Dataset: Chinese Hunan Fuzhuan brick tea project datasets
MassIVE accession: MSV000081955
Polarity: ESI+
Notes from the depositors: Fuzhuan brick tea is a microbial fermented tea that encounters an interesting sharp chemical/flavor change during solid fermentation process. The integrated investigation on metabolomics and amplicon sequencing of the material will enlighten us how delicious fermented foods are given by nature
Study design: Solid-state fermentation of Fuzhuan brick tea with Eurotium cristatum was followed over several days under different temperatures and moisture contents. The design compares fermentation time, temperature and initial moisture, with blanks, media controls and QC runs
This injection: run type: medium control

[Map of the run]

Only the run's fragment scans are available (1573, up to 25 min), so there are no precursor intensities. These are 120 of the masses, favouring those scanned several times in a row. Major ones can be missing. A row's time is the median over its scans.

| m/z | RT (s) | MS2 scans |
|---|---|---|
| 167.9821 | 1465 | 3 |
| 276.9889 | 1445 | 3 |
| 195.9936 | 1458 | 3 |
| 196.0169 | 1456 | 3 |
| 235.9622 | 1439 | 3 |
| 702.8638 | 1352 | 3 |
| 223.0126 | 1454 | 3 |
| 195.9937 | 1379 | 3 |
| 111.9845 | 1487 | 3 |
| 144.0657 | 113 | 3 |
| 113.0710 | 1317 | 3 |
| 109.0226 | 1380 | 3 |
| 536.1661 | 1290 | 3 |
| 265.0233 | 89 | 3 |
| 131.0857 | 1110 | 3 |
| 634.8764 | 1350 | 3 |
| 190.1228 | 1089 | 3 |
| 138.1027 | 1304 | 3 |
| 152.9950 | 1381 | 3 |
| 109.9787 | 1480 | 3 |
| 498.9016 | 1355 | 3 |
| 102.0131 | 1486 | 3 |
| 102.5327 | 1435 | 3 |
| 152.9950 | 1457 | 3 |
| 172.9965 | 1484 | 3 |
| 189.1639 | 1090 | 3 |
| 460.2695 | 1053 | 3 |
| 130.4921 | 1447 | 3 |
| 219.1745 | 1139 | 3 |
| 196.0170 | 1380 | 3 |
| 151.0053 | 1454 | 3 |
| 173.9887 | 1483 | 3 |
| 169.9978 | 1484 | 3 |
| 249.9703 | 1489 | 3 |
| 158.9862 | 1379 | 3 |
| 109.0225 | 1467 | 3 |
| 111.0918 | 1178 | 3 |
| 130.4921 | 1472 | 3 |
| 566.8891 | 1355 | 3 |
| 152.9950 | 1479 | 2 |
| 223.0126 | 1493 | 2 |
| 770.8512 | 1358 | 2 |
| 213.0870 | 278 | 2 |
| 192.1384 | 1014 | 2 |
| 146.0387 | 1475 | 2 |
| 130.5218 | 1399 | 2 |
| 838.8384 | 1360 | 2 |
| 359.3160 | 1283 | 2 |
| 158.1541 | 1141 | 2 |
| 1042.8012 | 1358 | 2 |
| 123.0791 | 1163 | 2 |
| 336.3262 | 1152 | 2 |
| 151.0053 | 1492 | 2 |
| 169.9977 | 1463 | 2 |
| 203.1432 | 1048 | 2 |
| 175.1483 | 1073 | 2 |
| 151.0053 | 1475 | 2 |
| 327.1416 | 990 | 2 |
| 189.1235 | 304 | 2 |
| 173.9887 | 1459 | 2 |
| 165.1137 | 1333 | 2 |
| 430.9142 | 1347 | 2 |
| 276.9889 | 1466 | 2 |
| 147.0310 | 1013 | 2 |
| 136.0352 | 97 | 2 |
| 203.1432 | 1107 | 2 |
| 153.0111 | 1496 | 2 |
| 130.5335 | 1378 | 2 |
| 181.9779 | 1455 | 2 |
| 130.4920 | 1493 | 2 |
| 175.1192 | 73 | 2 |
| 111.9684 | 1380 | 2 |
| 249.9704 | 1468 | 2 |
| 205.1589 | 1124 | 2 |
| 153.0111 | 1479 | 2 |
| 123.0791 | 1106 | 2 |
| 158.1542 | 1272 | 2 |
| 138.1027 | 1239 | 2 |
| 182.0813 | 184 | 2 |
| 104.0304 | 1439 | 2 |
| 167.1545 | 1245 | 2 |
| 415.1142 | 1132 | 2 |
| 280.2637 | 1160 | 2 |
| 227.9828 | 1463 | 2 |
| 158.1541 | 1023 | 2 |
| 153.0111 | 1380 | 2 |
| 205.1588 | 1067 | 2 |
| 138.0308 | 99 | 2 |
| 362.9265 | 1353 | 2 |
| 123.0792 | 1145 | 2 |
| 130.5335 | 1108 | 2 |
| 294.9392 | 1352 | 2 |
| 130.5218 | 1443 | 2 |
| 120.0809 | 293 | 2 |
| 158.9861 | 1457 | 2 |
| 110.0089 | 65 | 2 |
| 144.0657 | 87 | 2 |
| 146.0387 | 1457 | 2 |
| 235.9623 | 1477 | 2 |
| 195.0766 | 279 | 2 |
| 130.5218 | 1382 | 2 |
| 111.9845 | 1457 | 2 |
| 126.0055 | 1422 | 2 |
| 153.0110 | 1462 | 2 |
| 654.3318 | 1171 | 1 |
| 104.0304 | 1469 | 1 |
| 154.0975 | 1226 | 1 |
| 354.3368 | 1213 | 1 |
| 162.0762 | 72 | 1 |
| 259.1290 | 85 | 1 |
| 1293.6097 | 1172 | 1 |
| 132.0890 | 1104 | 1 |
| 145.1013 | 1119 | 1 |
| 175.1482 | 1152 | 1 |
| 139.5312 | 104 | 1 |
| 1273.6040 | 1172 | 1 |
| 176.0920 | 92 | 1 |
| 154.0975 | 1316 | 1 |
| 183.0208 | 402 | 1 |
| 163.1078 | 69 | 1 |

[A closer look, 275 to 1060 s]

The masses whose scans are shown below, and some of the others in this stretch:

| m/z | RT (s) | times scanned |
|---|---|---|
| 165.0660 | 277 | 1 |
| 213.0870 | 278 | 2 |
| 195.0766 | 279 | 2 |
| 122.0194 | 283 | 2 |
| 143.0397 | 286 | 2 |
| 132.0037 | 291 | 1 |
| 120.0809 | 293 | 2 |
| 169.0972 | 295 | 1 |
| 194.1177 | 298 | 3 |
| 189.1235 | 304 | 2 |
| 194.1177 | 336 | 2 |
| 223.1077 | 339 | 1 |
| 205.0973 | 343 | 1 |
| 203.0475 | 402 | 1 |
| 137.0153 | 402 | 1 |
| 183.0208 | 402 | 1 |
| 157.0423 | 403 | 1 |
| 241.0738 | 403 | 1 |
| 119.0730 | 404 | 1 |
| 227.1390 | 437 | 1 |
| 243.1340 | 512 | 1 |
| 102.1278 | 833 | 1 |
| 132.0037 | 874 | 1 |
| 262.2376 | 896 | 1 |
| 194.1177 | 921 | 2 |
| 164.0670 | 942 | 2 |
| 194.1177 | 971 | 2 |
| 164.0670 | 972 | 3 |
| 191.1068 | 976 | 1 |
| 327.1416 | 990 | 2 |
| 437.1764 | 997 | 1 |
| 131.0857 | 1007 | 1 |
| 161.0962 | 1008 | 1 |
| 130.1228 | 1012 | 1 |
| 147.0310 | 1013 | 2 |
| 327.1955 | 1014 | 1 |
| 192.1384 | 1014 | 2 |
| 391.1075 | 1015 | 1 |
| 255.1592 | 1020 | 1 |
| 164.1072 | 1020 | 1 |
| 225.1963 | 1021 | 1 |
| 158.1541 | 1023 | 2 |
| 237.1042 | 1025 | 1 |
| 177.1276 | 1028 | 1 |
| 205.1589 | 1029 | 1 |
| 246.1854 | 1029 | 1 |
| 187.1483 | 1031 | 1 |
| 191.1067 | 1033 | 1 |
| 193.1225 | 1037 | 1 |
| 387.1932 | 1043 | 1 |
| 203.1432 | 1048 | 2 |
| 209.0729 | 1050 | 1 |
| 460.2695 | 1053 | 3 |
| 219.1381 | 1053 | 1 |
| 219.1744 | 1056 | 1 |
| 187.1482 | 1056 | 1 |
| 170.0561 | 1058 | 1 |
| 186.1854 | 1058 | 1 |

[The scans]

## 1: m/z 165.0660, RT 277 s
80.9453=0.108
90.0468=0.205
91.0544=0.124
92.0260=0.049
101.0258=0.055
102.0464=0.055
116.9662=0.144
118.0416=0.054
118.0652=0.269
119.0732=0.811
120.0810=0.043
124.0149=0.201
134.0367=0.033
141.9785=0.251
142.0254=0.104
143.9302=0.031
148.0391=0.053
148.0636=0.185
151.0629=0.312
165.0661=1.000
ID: Composition C8H9N2O2+; not identified further. Possibly formed in the source.

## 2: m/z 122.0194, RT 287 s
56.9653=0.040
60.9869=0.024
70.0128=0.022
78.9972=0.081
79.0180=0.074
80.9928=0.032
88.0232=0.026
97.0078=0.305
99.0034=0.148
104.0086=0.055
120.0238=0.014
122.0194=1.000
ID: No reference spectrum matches. Formula: undetermined. Neutral losses: H2O to 104.0086.

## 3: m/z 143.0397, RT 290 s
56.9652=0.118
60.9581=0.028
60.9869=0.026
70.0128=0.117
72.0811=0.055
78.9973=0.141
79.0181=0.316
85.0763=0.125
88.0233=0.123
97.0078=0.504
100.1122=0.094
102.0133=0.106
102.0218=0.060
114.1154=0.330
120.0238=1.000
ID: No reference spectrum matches. Formula: undetermined.

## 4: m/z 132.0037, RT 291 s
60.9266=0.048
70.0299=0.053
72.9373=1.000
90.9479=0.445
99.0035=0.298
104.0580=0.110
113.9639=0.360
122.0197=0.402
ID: Reads as inorganic or metal-containing ion. (p = 0.80)

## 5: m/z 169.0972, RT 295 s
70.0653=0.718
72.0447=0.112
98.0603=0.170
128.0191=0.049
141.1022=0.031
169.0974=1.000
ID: Likely Cyclo(-Ala-Pro), CC1N=C(O)C2CCCN2C1=O (C8H12N2O2, [M+H]+). (p = 0.70).
Structure candidates for C8H12N2O2 [M+H]+, most likely first: Cyclo(-Ala-Pro), CC1N=C(O)C2CCCN2C1=O, p=0.70; something else, p=0.30
Peak assignments: 169.0974 = C8H13N2O2+ (precursor); 141.1022 = C7H13N2O+ (CO lost); 98.0603 = C5H8NO+ (C3H5NO lost); 72.0447 = C3H6NO+ (C5H7NO lost); 70.0653 = C4H8N+ pyrrolinium (proline/pyrrolidine immonium)

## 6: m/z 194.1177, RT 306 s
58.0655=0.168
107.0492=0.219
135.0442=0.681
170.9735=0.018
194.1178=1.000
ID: Ion C11H16NO2+, likely [M]+ of C11H16NO2; structure open. (p = 0.87).
Structure candidates for C11H16NO2 [M]+, most likely first: (4-carboxyphenyl)methyl-trimethylazanium, C[N+](C)(C)Cc1ccc(C(=O)O)cc1, p=0.57; (3-carboxyphenyl)methyl-trimethylazanium, C[N+](C)(C)Cc1cccc(C(=O)O)c1, p=0.06; something else, p=0.37
Peak assignments: 194.1178 = C11H16NO2+ (precursor); 135.0442 = C8H7O2+ (C3H9N lost); 107.0492 = C7H7O+ (C4H9NO lost); 58.0655 = C3H8N+

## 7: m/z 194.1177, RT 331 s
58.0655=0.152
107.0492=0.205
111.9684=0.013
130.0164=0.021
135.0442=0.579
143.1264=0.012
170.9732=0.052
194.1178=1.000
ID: Ion C11H16NO2+, likely [M]+ of C11H16NO2; structure open. (p = 0.87).
Structure candidates for C11H16NO2 [M]+, most likely first: (4-carboxyphenyl)methyl-trimethylazanium, C[N+](C)(C)Cc1ccc(C(=O)O)cc1, p=0.57; (3-carboxyphenyl)methyl-trimethylazanium, C[N+](C)(C)Cc1cccc(C(=O)O)c1, p=0.06; something else, p=0.37
Peak assignments: 194.1178 = C11H16NO2+ (precursor); 135.0442 = C8H7O2+ (C3H9N lost); 107.0492 = C7H7O+ (C4H9NO lost); 58.0655 = C3H8N+

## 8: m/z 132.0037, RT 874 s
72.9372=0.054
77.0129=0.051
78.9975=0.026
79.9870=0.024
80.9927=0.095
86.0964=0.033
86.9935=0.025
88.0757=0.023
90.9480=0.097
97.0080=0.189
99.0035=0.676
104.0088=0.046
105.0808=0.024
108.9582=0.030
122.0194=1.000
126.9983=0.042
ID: Likely magnesium adduct ion: MgC4H5O2Na+. (p = 0.94)

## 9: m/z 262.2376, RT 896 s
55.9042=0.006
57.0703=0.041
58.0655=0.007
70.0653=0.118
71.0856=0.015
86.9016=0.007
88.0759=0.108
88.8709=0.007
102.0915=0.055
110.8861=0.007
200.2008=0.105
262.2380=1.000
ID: [M+H]+ of C14H31NO3; a weak lead is 2-[2-(2-hydroxyethoxy)ethyl-octylamino]ethanol, CCCCCCCCN(CCO)CCOCCO or something close to it. (p = 0.52). Likely class: Organonitrogen compounds.
Structure candidates for C14H31NO3 [M+H]+, most likely first: 2-[2-(2-hydroxyethoxy)ethyl-octylamino]ethanol, CCCCCCCCN(CCO)CCOCCO, p=0.40; something else, p=0.60
Peak assignments: 262.2380 = C14H32NO3+ (precursor); 200.2008 = C12H26NO+ (C2H6O2 lost); 102.0915 = C5H12NO+; 88.0759 = C4H10NO+; 71.0856 = C5H11+; 70.0653 = C4H8N+; 58.0655 = C3H8N+; 57.0703 = C4H9+

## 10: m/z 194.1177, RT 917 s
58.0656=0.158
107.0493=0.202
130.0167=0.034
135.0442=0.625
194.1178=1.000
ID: Ion C11H16NO2+, likely [M]+ of C11H16NO2; structure open. (p = 0.87).
Structure candidates for C11H16NO2 [M]+, most likely first: (4-carboxyphenyl)methyl-trimethylazanium, C[N+](C)(C)Cc1ccc(C(=O)O)cc1, p=0.57; (3-carboxyphenyl)methyl-trimethylazanium, C[N+](C)(C)Cc1cccc(C(=O)O)c1, p=0.06; something else, p=0.37
Peak assignments: 194.1178 = C11H16NO2+ (precursor); 135.0442 = C8H7O2+ (C3H9N lost); 107.0493 = C7H7O+ (C4H9NO lost); 58.0656 = C3H8N+

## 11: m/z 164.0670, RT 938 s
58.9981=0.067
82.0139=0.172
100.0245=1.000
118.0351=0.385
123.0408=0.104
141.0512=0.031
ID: Likely magnesium adduct ion: MgC6H10N3O+. (p = 0.56)

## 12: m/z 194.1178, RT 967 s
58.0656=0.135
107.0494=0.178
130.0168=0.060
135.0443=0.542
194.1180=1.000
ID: Ion C11H16NO2+, likely [M]+ of C11H16NO2; structure open. (p = 0.87).
Structure candidates for C11H16NO2 [M]+, most likely first: (4-carboxyphenyl)methyl-trimethylazanium, C[N+](C)(C)Cc1ccc(C(=O)O)cc1, p=0.57; (3-carboxyphenyl)methyl-trimethylazanium, C[N+](C)(C)Cc1cccc(C(=O)O)c1, p=0.06; something else, p=0.37
Peak assignments: 194.1180 = C11H16NO2+ (precursor); 135.0443 = C8H7O2+ (C3H9N lost); 107.0494 = C7H7O+ (C4H9NO lost); 58.0656 = C3H8N+

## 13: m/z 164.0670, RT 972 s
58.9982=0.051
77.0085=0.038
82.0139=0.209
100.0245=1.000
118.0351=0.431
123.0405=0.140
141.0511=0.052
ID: Likely magnesium adduct ion: MgC6H10N3O+. (p = 0.56)

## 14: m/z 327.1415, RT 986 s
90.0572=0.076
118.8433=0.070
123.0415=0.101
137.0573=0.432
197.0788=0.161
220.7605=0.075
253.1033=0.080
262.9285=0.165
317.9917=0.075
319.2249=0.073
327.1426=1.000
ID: Ion formula probably C14H24NaO7+. (p = 0.63).
Peak assignments: 327.1426 = C14H24NaO7+ (precursor); 197.0788 = C8H14NaO4+; 137.0573 = C6H10NaO2+; 123.0415 = C5H8NaO2+

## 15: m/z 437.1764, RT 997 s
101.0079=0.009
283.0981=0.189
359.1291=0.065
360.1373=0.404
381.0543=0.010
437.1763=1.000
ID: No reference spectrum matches. Candidate ion formulas, none certain: C30H21N4+, score 0.28. Neutral losses: C6H6 to 359.1291.

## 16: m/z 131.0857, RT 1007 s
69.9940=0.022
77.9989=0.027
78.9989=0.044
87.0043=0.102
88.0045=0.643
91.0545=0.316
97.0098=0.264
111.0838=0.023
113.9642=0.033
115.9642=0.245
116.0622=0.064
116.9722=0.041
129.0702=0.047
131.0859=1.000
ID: Ion formula probably C10H11+.

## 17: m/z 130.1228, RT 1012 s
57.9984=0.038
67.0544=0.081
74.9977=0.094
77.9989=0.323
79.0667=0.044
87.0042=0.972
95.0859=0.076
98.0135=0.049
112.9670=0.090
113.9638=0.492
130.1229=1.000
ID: Composition C7H16NO+; not identified further. Some main peaks are unassigned, so the spectrum may be mixed.

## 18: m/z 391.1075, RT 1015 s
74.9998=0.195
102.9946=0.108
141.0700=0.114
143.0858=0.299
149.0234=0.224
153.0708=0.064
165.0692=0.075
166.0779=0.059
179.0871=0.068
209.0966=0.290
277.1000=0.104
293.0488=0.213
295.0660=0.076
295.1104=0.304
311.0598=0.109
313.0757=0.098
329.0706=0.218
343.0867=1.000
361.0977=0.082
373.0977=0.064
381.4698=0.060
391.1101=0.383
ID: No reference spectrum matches. Candidate ion formulas, none certain: C21H21NaO4P+, score 0.16. Low-mass fragments fit 143.0858 C11H11+, 141.0700 C11H9+.

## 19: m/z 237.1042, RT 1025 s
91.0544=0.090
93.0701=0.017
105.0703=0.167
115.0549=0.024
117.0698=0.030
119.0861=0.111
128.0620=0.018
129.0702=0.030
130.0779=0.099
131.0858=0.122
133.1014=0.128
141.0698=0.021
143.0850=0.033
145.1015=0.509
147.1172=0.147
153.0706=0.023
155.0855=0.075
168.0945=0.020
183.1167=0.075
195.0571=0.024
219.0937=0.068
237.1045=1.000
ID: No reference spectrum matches. Candidate ion formulas, none certain: C14H18ClO+, score 0.70. Assuming C14H18ClO+: assigned product ions: 219.0937 C14H16Cl+, 195.0571 C11H12ClO+, 183.1167 C14H15+, 155.0855 C12H11+, 147.1172 C11H15+, 145.1015 C11H13+, 143.0850 C11H11+, 141.0698 C11H9+, 133.1014 C10H13+, 131.0858 C10H11+, 129.0702 C10H9+, 119.0861 C9H11+, 117.0698 C9H9+, 115.0549 C9H7+, 105.0703 C8H9+, 91.0544 C7H7+. Neutral losses: H2O to 219.0937.

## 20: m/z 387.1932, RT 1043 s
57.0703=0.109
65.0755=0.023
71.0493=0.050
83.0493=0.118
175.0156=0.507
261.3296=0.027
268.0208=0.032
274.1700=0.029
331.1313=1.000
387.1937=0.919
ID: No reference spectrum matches. Candidate ion formulas, none certain: C19H32O6P+, score 0.44; C24H28NaO3+, score 0.14. Neutral losses: C4H8 to 331.1313. Low-mass fragments fit 83.0493 C5H7O+, 57.0703 C4H9+.

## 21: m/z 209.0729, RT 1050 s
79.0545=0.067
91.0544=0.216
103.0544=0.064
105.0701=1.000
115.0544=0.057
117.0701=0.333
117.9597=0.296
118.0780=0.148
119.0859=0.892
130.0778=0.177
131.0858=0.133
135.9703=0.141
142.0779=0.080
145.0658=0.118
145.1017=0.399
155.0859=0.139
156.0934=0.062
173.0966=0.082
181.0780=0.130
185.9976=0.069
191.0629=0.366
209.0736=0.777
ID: Ion formula probably C12H14ClO+. (p = 0.78).
Peak assignments: 209.0736 = C12H14ClO+ (precursor); 191.0629 = C12H12Cl+ (H2O lost); 181.0780 = C11H14Cl+ (CO lost); 173.0966 = C12H13O+ (HCl lost); 155.0859 = C12H11+; 145.1017 = C11H13+ (CHClO lost); 145.0658 = C10H9O+ (C2H5Cl lost); 131.0858 = C10H11+ (C2H3ClO lost); 130.0778 = C10H10+•; 119.0859 = C9H11+ (C3H3ClO lost); 118.0780 = C9H10+•; 117.0701 = C9H9+ (C3H5ClO lost); 115.0544 = C9H7+ (C3H7ClO lost); 105.0701 = C8H9+; 103.0544 = C8H7+; 91.0544 = C7H7+; 79.0545 = C6H7+

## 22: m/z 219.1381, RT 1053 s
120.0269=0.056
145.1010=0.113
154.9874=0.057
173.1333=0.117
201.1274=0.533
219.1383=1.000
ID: [M+H]+ of C14H18O2; best candidate, uncertain: Pterosin B, Cc1cc2c(c(C)c1CCO)C(=O)C(C)C2. (p = 0.68).
Structure candidates for C14H18O2 [M+H]+, most likely first: Pterosin B, Cc1cc2c(c(C)c1CCO)C(=O)C(C)C2, p=0.68; 5-(2-hydroxyethyl)-2,4,6-trimethyl-2,3-dihydroinden-1-one, Cc1cc2c(c(C)c1CCO)CC(C)C2=O, p=0.06; something else, p=0.26
Peak assignments: 219.1383 = C14H19O2+ (precursor); 201.1274 = C14H17O+ (H2O lost); 173.1333 = C13H17+ (CH2O2 lost); 145.1010 = C11H13+ (C3H6O2 lost)

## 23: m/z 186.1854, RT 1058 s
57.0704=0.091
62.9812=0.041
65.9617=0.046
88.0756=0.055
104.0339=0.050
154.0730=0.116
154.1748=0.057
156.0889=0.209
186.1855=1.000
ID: Ion formula probably C11H24NO+.

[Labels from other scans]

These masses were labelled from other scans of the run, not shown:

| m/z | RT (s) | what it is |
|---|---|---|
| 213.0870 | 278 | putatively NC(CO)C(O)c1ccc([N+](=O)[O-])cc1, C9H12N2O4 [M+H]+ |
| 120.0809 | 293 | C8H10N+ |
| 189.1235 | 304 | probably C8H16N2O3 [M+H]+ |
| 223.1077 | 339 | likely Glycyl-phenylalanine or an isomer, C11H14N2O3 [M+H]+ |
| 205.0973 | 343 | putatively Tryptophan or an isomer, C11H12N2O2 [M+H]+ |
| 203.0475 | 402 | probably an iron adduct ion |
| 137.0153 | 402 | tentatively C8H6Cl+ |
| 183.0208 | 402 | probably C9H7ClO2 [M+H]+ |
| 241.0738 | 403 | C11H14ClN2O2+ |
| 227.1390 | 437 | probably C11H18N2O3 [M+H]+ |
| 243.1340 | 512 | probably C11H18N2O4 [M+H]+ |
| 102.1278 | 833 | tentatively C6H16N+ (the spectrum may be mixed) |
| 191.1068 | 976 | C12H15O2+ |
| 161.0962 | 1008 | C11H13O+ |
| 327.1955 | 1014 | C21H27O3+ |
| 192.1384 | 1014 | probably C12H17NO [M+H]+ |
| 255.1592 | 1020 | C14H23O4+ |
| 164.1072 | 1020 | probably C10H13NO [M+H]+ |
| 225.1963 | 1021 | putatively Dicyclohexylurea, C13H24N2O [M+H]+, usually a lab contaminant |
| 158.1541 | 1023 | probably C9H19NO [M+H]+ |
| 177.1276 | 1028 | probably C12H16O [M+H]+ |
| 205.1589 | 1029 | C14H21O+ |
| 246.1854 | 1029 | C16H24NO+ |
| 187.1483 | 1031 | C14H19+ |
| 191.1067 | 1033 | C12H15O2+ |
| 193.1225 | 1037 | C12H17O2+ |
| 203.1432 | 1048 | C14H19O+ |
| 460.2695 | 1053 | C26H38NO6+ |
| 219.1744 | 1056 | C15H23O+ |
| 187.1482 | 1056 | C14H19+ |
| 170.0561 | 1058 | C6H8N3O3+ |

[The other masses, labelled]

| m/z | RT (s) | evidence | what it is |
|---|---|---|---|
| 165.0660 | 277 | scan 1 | probably C8H9N2O2+ |
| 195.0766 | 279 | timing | probably [M+H-H2O]+ of the molecule that gives 213.0870 (putatively NC(CO)C(O)c1ccc([N+](=O)[O-])cc1) |
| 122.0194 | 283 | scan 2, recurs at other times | not assigned (perhaps background, or a peak's tail) |
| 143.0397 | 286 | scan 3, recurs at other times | not assigned (perhaps background, or a peak's tail) |
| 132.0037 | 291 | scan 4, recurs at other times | probably an inorganic or metal-containing ion (perhaps background, or a peak's tail) |
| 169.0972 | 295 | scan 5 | likely Cyclo(-Ala-Pro), C8H12N2O2 [M+H]+ |
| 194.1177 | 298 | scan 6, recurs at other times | probably C11H16NO2 [M]+ (perhaps background, or a peak's tail) |
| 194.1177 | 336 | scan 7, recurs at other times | probably C11H16NO2 [M]+ (perhaps background, or a peak's tail) |
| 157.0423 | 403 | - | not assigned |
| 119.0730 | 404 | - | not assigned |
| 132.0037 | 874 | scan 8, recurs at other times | probably a magnesium adduct ion (perhaps background, or a peak's tail) |
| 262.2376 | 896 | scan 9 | tentatively 2-[2-(2-hydroxyethoxy)ethyl-octylamino]ethanol or an isomer, C14H31NO3 [M+H]+, usually a lab contaminant |
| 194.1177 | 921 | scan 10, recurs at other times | probably C11H16NO2 [M]+ (perhaps background, or a peak's tail) |
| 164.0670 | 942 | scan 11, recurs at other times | probably a magnesium adduct ion (perhaps background, or a peak's tail) |
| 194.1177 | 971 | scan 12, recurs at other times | probably C11H16NO2 [M]+ (perhaps background, or a peak's tail) |
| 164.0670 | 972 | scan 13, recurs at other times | probably a magnesium adduct ion (perhaps background, or a peak's tail) |
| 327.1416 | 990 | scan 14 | tentatively C14H24NaO7+ |
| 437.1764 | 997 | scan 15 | not assigned |
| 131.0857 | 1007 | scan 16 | tentatively C10H11+ |
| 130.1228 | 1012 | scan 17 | probably C7H16NO+ (the spectrum may be mixed) |
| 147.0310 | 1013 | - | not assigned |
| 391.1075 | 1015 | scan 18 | not assigned |
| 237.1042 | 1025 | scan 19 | not assigned |
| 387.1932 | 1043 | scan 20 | not assigned |
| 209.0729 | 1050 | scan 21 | tentatively C12H14ClO+ |
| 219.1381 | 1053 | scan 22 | tentatively Pterosin B, C14H18O2 [M+H]+ |
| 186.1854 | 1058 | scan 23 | tentatively C11H24NO+ |

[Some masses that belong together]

- At 278 s, 2 masses probably come from one molecule, putatively NC(CO)C(O)c1ccc([N+](=O)[O-])cc1 (C9H12N2O4): 213.0870 [M+H]+ and 195.0766 [M+H-H2O]+.